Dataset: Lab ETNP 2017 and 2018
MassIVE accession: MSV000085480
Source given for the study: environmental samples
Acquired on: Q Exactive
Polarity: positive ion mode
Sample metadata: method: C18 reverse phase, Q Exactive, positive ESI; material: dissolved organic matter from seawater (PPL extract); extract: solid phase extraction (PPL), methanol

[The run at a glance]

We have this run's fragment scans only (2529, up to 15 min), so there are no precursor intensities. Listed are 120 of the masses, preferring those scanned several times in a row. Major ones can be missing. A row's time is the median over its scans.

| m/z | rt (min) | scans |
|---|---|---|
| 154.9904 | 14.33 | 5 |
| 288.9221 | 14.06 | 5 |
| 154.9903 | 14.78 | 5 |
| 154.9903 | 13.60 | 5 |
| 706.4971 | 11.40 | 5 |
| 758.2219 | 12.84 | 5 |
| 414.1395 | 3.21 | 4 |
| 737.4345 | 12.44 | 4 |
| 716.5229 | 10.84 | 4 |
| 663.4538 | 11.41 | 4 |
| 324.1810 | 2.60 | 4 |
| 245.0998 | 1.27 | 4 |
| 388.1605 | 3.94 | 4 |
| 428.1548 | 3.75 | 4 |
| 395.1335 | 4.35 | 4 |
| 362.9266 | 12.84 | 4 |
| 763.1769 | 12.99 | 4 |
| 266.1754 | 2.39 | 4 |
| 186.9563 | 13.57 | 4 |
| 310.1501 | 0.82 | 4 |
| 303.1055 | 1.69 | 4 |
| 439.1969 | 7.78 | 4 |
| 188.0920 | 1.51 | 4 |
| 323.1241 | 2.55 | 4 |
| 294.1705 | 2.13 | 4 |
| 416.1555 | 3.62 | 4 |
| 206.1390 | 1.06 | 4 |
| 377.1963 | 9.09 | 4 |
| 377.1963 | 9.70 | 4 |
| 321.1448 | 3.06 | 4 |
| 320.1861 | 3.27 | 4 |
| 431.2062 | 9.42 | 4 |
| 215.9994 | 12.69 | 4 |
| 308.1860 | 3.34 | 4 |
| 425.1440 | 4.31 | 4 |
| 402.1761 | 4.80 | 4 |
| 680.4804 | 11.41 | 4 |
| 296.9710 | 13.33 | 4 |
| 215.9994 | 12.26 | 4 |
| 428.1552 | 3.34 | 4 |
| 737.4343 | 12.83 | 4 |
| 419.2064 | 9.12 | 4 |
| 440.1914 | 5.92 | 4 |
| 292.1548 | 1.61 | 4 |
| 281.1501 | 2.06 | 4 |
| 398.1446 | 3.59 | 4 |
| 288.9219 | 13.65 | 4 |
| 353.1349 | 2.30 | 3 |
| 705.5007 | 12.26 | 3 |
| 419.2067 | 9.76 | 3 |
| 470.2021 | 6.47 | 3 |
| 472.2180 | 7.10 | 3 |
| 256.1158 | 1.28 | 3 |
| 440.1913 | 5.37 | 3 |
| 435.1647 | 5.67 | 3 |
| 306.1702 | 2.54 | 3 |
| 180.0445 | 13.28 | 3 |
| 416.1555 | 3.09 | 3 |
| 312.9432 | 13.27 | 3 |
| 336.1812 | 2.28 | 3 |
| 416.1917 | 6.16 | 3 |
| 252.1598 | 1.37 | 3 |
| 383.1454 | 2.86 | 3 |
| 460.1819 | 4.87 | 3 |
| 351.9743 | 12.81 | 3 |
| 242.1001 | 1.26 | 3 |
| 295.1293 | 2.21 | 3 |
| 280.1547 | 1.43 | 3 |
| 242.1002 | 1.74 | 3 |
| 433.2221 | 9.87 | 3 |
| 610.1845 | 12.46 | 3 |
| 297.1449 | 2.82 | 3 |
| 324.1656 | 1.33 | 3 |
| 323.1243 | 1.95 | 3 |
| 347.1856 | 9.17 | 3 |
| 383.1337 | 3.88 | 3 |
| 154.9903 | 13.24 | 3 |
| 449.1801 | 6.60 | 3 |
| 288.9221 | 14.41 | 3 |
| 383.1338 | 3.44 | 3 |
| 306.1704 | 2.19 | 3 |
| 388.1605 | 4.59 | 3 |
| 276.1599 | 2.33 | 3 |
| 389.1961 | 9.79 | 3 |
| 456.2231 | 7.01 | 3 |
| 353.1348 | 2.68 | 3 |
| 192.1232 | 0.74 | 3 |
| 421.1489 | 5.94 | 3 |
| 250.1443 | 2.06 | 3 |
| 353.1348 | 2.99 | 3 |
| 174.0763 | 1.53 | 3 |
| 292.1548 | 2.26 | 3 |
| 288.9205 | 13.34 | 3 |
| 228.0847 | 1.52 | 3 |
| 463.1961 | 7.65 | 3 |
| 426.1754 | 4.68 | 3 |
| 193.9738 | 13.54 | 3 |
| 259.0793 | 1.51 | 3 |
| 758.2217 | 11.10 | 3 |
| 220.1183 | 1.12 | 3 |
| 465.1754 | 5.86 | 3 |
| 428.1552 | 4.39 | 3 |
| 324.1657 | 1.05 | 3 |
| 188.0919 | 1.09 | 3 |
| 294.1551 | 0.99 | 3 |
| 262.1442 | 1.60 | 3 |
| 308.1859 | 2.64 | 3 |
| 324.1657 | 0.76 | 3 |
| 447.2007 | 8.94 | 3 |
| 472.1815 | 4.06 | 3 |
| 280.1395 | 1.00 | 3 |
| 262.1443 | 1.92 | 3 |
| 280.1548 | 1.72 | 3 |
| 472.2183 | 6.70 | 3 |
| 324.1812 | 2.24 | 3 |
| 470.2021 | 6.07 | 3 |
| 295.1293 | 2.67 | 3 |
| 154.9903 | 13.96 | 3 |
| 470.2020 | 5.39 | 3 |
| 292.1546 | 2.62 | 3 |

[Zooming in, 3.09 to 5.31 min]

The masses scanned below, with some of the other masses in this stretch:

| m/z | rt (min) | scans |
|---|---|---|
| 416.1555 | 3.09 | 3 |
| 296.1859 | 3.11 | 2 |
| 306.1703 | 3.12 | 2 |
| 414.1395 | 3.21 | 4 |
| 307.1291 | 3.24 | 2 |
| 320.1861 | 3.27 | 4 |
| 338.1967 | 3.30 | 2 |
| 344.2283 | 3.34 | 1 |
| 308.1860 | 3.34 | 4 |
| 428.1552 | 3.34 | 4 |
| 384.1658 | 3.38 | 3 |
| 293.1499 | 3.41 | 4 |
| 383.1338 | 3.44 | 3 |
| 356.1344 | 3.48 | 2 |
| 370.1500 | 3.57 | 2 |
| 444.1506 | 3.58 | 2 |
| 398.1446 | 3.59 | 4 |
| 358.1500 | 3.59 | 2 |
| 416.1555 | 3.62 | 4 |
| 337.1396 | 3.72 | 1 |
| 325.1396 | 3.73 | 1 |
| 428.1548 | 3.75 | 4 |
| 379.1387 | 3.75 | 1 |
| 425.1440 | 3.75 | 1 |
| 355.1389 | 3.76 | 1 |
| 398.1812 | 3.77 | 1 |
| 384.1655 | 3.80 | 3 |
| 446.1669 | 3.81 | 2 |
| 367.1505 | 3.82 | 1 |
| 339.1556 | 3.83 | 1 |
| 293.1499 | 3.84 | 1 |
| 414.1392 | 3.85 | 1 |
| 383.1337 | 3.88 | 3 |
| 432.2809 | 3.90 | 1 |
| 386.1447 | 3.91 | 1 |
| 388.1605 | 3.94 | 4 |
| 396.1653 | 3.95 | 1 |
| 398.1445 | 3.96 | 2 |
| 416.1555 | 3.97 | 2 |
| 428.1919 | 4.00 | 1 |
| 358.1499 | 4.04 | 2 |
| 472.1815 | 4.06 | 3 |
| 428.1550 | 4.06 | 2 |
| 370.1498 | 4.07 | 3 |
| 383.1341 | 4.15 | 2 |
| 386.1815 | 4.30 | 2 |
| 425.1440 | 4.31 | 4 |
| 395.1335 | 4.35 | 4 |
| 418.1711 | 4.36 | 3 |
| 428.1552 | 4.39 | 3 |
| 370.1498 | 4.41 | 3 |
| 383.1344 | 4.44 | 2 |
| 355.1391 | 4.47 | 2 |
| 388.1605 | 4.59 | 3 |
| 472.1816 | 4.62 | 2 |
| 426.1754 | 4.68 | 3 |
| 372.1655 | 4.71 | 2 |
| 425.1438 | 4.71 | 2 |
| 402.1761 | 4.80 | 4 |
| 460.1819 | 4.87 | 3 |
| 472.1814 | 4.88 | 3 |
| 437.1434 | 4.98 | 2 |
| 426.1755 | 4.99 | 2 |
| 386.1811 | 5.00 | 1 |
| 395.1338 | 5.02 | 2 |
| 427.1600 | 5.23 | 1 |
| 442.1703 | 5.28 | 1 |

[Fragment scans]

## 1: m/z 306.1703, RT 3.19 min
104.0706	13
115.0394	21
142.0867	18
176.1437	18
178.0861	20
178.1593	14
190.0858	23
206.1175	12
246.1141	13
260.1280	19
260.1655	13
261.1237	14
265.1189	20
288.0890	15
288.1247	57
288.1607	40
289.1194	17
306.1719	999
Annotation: Best ion formula, uncertain: C17H24NO4+. A better scan would help confirm this.
Peaks:
  104.0706 C4H10NO2+
  115.0394 C5H7O3+
  142.0867 C7H12NO2+
  176.1437 C12H18N+
  178.0861 C10H12NO2+
  178.1593 C12H20N+
  190.0858 C11H12NO2+
  206.1175 C12H16NO2+
  260.1280 C15H18NO3+ (loss of C2H6O)
  260.1655 C16H22NO2+ (loss of CH2O2)
  288.1607 C17H22NO3+ (loss of H2O)
  306.1719 C17H24NO4+ (precursor)

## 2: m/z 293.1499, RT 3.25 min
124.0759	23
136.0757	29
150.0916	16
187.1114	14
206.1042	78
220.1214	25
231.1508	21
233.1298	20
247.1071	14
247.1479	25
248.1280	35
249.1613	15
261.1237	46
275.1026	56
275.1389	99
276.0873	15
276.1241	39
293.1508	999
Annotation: Ion C15H21N2O4+, likely [M+H]+ of C15H20N2O4; structure open.
Candidates for C15H20N2O4 [M+H]+, with the chance of each:
  Epiderstatin, CC1CC(C)C(O)=NC1=CC(=O)CC1CC(=O)N=C(O)C1, p=0.06
  Bripiodionen, CC(C)C1OC(=C2C(=O)C(CC(N)=O)N=C2O)C=CC1C, p=0.06
  something else, p=0.88
Peaks:
  124.0759 C7H10NO+
  136.0757 C8H10NO+
  150.0916 C9H12NO+
  187.1114 C13H15O+
  220.1214 C12H16N2O2+•
  233.1298 C13H17N2O2+ (loss of C2H4O2)
  247.1071 C13H15N2O3+ (loss of C2H6O)
  248.1280 C14H18NO3+ (loss of CH3NO)
  261.1237 C14H17N2O3+ (loss of CH4O)
  275.1389 C15H19N2O3+ (loss of H2O)
  276.1241 C15H18NO4+ (loss of NH3)
  293.1508 C15H21N2O4+ (precursor)

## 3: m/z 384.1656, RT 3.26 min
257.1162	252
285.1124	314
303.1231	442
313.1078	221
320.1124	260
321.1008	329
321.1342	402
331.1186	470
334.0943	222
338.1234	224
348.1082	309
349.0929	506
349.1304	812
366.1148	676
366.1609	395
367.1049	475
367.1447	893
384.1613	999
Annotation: Mass differences fit C2H6O to 338.1234. No confident formula. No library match.

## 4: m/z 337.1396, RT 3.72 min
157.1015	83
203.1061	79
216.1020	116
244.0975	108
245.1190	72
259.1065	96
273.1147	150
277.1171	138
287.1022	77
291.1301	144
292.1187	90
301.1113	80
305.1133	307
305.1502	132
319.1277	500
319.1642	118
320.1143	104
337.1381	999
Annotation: Best ion formula, uncertain: C16H21N2O6+.
Peaks:
  157.1015 C12H13+
  203.1061 C13H15O2+
  216.1020 C13H14NO2+
  244.0975 C14H14NO3+ (loss of C2H7NO3)
  287.1022 C15H15N2O4+
  292.1187 C15H18NO5+ (loss of CH3NO)
  305.1133 C15H17N2O5+ (loss of CH4O)
  320.1143 C16H18NO6+ (loss of NH3)
  337.1381 C16H21N2O6+ (precursor)

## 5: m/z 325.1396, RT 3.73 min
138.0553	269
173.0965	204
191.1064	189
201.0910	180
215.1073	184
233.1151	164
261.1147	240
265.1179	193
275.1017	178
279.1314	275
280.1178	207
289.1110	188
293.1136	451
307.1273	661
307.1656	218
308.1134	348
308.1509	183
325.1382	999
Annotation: The ion is C15H21N2O6+. A better scan would help confirm this.
Peaks:
  138.0553 C7H8NO2+
  173.0965 C12H13O+
  191.1064 C12H15O2+
  201.0910 C13H13O2+
  215.1073 C14H15O2+
  265.1179 C13H17N2O4+ (loss of C2H4O2)
  280.1178 C14H18NO5+ (loss of CH3NO)
  293.1136 C14H17N2O5+ (loss of CH4O)
  308.1134 C15H18NO6+ (loss of NH3)
  325.1382 C15H21N2O6+ (precursor)

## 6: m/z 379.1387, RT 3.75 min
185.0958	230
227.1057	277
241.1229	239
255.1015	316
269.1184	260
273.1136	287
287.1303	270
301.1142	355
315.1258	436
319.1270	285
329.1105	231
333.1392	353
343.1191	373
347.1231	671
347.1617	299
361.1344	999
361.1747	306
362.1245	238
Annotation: No confident formula. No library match.

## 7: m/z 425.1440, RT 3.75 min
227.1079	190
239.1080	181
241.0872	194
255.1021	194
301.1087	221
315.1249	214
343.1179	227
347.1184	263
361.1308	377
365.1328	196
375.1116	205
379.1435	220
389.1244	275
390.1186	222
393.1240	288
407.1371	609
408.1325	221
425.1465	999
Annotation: Best ion formula, uncertain: C20H25O10+. A better scan would help confirm this.

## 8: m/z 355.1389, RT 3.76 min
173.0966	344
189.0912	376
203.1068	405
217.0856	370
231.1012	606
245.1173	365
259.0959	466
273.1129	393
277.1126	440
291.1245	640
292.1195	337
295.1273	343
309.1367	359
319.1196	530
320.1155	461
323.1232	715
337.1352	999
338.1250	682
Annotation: Ion C17H23O8+, likely [M+H]+ of C17H22O8; structure open.
Peaks:
  173.0966 C12H13O+
  189.0912 C12H13O2+
  203.1068 C13H15O2+
  217.0856 C13H13O3+
  231.1012 C14H15O3+
  245.1173 C15H17O3+
  273.1129 C16H17O4+

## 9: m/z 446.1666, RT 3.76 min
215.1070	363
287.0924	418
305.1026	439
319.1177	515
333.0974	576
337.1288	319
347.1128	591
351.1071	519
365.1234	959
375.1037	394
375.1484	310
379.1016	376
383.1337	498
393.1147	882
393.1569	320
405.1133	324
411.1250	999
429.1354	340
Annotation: Best ion formula, uncertain: C19H28NO11+.
Peaks:
  215.1070 C14H15O2+
  287.0924 C16H15O5+
  305.1026 C16H17O6+
  319.1177 C17H19O6+
  333.0974 C17H17O7+
  337.1288 C17H21O7+
  347.1128 C18H19O7+
  351.1071 C17H19O8+
  365.1234 C18H21O8+
  383.1337 C18H23O9+ (loss of CH5NO2)

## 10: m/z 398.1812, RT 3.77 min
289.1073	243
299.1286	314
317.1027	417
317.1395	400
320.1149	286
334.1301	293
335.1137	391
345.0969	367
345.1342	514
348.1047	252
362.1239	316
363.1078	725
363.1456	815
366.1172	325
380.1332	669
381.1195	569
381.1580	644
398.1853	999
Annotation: No confident formula. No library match.

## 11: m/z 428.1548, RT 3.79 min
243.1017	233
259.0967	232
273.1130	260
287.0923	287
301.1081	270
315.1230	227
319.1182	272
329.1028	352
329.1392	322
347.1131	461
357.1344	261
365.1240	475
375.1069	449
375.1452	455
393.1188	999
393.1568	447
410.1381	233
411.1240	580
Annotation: Ion C19H26NO10+, likely [M+NH4]+ of C19H22O10; structure open.
Peaks:
  243.1017 C15H15O3+
  259.0967 C15H15O4+
  273.1130 C16H17O4+
  287.0923 C16H15O5+
  301.1081 C17H17O5+
  315.1230 C18H19O5+
  319.1182 C17H19O6+
  329.1028 C18H17O6+
  347.1131 C18H19O7+
  365.1240 C18H21O8+ (loss of CH5NO2)
  375.1069 C19H19O8+ (loss of 2 H2O + NH3)
  393.1188 C19H21O9+ (loss of H2O + NH3)

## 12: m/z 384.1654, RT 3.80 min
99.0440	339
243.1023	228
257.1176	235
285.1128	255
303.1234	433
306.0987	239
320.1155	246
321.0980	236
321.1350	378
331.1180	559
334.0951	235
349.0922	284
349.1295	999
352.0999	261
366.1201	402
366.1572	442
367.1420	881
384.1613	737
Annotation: Mass differences fit H2O + NH3 to 349.1295. Low-mass fragments fit 99.0440 C5H7O2+. No confident formula. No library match.

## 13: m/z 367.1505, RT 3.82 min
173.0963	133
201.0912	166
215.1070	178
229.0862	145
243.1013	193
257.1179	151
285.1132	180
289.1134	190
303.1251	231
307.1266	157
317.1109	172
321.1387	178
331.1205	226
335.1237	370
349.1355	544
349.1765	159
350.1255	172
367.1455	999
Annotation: Mass differences fit CH4O to 335.1237. No confident formula. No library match.

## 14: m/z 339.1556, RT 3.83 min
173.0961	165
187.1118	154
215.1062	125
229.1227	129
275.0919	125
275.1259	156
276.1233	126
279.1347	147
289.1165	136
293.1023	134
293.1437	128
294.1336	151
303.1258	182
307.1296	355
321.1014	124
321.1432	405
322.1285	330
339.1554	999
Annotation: Best ion formula, uncertain: C16H23N2O6+.
Peaks:
  173.0961 C12H13O+
  187.1118 C13H15O+
  215.1062 C14H15O2+
  229.1227 C15H17O2+
  275.0919 C15H15O5+
  276.1233 C15H18NO4+ (loss of CH5NO2)
  279.1347 C14H19N2O4+ (loss of C2H4O2)
  293.1023 C15H17O6+ (loss of CH6N2)
  294.1336 C15H20NO5+ (loss of CH3NO)
  307.1296 C15H19N2O5+ (loss of CH4O)
  322.1285 C16H20NO6+ (loss of NH3)
  339.1554 C16H23N2O6+ (precursor)

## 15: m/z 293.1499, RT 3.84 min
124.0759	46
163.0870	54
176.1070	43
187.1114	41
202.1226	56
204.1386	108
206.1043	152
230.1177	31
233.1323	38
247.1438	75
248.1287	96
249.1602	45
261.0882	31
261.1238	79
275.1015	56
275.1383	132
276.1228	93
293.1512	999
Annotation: The ion is C15H21N2O4+.
Candidates for C15H20N2O4 [M+H]+, with the chance of each:
  Bripiodionen, CC(C)C1OC(=C2C(=O)C(CC(N)=O)N=C2O)C=CC1C, p=0.16
  Epiderstatin, CC1CC(C)C(O)=NC1=CC(=O)CC1CC(=O)N=C(O)C1, p=0.13
  CC1CC(C)C(O)=C(C(=N)CC2CC(=O)NC(=O)C2)C1=O, p=0.04
  something else, p=0.67
Peaks:
  124.0759 C7H10NO+
  163.0870 C9H11N2O+
  176.1070 C11H14NO+
  187.1114 C13H15O+
  202.1226 C13H16NO+ (loss of C2H5NO3)
  204.1386 C13H18NO+ (loss of C2H3NO3)
  230.1177 C14H16NO2+ (loss of CH5NO2)
  247.1438 C14H19N2O2+ (loss of CH2O2)
  248.1287 C14H18NO3+ (loss of CH3NO)
  249.1602 C14H21N2O2+ (loss of CO2)
  261.1238 C14H17N2O3+ (loss of CH4O)
  276.1228 C15H18NO4+ (loss of NH3)
  293.1512 C15H21N2O4+ (precursor)

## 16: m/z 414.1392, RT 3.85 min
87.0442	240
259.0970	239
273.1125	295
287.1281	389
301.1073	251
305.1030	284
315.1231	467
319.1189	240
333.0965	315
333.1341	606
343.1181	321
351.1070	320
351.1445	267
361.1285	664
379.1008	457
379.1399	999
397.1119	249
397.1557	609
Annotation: Ion C18H24NO10+, likely [M+NH4]+ of C18H20O10; structure open.

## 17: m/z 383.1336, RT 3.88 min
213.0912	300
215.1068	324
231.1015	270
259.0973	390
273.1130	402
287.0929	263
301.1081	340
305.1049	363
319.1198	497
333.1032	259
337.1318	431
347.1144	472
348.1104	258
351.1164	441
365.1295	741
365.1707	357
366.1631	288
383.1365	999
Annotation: Best ion formula, uncertain: C18H23O9+. A better scan would help confirm this.

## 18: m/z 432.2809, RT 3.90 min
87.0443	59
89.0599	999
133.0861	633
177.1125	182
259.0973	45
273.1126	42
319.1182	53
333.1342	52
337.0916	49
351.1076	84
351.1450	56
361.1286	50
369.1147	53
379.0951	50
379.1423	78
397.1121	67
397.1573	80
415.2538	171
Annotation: [M+NH4]+ of C18H38O10; probably Nonaethylene glycol, OCCOCCOCCOCCOCCOCCOCCOCCOCCO or a near isomer. Class: Organooxygen compounds.
Candidates for C18H38O10 [M+NH4]+, with the chance of each:
  Nonaethylene glycol, OCCOCCOCCOCCOCCOCCOCCOCCOCCO, p=0.46
  something else, p=0.54
Peaks:
  87.0443 C4H7O2+
  89.0599 C4H9O2+
  133.0861 C6H13O3+
  177.1125 C8H17O4+
  415.2538 C18H39O10+ (loss of NH3)

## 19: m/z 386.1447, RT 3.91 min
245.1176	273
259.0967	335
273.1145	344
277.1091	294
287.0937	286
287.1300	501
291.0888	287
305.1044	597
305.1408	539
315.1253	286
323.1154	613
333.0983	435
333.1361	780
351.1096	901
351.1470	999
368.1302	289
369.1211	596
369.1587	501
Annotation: Best ion formula, uncertain: C17H24NO9+. This ion alone may not settle the call.

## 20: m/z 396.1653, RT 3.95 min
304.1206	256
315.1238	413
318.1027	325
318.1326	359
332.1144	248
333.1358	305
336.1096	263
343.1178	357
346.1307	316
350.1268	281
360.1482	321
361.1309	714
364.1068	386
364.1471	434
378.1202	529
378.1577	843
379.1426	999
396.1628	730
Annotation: The ion is C19H26NO8+. A better scan would help confirm this.

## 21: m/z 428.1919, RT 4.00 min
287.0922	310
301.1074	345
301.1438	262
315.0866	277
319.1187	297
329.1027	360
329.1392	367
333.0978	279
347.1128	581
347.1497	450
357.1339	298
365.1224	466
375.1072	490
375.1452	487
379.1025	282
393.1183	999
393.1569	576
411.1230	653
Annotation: Ion C20H30NO9+, likely [M+NH4]+ of C20H26O9; structure open.

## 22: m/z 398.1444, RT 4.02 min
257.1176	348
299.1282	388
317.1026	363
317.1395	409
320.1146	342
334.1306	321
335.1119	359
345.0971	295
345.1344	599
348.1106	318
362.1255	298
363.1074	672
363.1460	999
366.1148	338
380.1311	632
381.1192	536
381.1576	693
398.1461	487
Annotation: Best ion formula, uncertain: C18H24NO9+.

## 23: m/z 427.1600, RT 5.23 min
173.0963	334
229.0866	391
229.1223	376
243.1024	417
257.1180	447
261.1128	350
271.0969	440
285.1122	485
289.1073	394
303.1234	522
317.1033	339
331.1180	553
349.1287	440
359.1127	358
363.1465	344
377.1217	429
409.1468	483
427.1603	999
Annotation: The ion is C20H27O10+.
Peaks:
  173.0963 C12H13O+
  229.0866 C14H13O3+
  229.1223 C15H17O2+
  243.1024 C15H15O3+
  257.1180 C16H17O3+
  261.1128 C15H17O4+
  285.1122 C17H17O4+
  289.1073 C16H17O5+
  303.1234 C17H19O5+
  317.1033 C17H17O6+
  331.1180 C18H19O6+
  349.1287 C18H21O7+ (loss of C2H6O3)
  359.1127 C19H19O7+
  427.1603 C20H27O10+ (precursor)

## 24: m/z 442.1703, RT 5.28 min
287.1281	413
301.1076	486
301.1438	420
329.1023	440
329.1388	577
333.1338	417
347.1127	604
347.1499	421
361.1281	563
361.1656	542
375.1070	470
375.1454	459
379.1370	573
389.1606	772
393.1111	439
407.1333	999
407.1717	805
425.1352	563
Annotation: Ion C20H28NO10+, likely [M+NH4]+ of C20H24O10; structure open.
Peaks:
  287.1281 C17H19O4+
  301.1076 C17H17O5+
  301.1438 C18H21O4+
  329.1023 C18H17O6+
  329.1388 C19H21O5+
  333.1338 C18H21O6+
  347.1127 C18H19O7+
  347.1499 C19H23O6+ (loss of CH5NO4)
  361.1281 C19H21O7+
  375.1070 C19H19O8+
  407.1333 C20H23O9+ (loss of H2O + NH3)

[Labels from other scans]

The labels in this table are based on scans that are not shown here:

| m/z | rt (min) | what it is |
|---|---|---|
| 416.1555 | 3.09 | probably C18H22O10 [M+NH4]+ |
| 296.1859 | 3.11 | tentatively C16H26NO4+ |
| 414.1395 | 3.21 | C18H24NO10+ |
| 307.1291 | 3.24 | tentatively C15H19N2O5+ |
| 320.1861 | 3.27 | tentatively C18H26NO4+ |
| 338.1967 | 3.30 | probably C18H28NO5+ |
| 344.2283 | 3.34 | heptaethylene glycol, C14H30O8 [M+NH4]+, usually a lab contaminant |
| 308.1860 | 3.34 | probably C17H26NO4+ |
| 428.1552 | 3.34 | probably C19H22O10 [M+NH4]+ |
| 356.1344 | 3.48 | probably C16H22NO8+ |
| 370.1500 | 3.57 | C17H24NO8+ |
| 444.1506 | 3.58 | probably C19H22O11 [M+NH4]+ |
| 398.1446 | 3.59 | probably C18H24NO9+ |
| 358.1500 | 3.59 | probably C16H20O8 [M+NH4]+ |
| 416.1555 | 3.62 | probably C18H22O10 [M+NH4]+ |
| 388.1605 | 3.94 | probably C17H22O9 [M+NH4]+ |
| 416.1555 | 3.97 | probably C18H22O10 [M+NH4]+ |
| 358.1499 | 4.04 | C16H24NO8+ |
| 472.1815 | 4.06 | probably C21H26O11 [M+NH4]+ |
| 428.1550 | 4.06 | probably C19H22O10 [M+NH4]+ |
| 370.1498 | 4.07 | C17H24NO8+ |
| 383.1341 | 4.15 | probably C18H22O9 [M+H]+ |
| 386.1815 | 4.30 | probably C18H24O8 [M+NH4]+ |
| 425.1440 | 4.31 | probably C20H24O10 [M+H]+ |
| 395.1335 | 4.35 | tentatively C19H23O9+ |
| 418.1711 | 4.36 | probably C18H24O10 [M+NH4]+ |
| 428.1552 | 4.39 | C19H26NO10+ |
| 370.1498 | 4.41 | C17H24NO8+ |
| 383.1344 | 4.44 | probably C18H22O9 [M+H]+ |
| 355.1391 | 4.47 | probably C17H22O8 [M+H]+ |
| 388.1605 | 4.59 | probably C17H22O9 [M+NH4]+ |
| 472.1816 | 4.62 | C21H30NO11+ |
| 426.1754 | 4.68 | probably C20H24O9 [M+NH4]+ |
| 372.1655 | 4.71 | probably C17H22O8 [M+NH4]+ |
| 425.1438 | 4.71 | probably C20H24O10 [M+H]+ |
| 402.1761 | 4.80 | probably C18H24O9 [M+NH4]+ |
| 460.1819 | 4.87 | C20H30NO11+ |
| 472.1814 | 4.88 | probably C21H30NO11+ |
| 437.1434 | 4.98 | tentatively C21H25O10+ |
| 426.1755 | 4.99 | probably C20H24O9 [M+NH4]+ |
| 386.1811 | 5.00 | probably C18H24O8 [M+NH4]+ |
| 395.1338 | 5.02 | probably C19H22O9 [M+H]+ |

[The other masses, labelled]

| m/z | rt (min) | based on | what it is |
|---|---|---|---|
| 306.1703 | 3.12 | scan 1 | tentatively C17H24NO4+ |
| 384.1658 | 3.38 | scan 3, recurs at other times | unknown (perhaps background, or a peak's tail) |
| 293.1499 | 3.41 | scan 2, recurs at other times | probably C15H20N2O4 [M+H]+ (perhaps background, or a peak's tail) |
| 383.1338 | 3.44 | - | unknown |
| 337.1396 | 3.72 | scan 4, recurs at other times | tentatively C16H21N2O6+ (perhaps background, or a peak's tail) |
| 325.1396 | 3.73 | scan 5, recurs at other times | probably C15H21N2O6+ (perhaps background, or a peak's tail) |
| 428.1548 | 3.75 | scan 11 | probably C19H22O10 [M+NH4]+ |
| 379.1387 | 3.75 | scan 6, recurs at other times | unknown (perhaps background, or a peak's tail) |
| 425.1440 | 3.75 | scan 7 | tentatively C20H25O10+ |
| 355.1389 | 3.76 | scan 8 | probably C17H22O8 [M+H]+ |
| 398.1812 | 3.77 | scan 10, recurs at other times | unknown (perhaps background, or a peak's tail) |
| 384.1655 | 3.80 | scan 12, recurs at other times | unknown (perhaps background, or a peak's tail) |
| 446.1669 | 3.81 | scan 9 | tentatively C19H28NO11+ |
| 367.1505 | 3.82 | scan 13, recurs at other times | unknown (perhaps background, or a peak's tail) |
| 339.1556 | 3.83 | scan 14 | tentatively C16H23N2O6+ |
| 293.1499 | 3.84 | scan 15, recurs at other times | C15H21N2O4+ (perhaps background, or a peak's tail) |
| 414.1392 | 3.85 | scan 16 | probably C18H20O10 [M+NH4]+ |
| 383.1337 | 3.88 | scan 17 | tentatively C18H23O9+ |
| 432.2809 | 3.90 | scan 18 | likely Nonaethylene glycol or an isomer, C18H38O10 [M+NH4]+, usually a lab contaminant |
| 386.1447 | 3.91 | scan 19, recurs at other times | tentatively C17H24NO9+ (perhaps background, or a peak's tail) |
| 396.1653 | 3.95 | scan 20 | probably C19H26NO8+ |
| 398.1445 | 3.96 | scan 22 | tentatively C18H24NO9+ |
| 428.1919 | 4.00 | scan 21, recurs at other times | probably C20H26O9 [M+NH4]+ (perhaps background, or a peak's tail) |
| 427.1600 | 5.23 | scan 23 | C20H27O10+ |
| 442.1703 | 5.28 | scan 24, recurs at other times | probably C20H24O10 [M+NH4]+ (perhaps background, or a peak's tail) |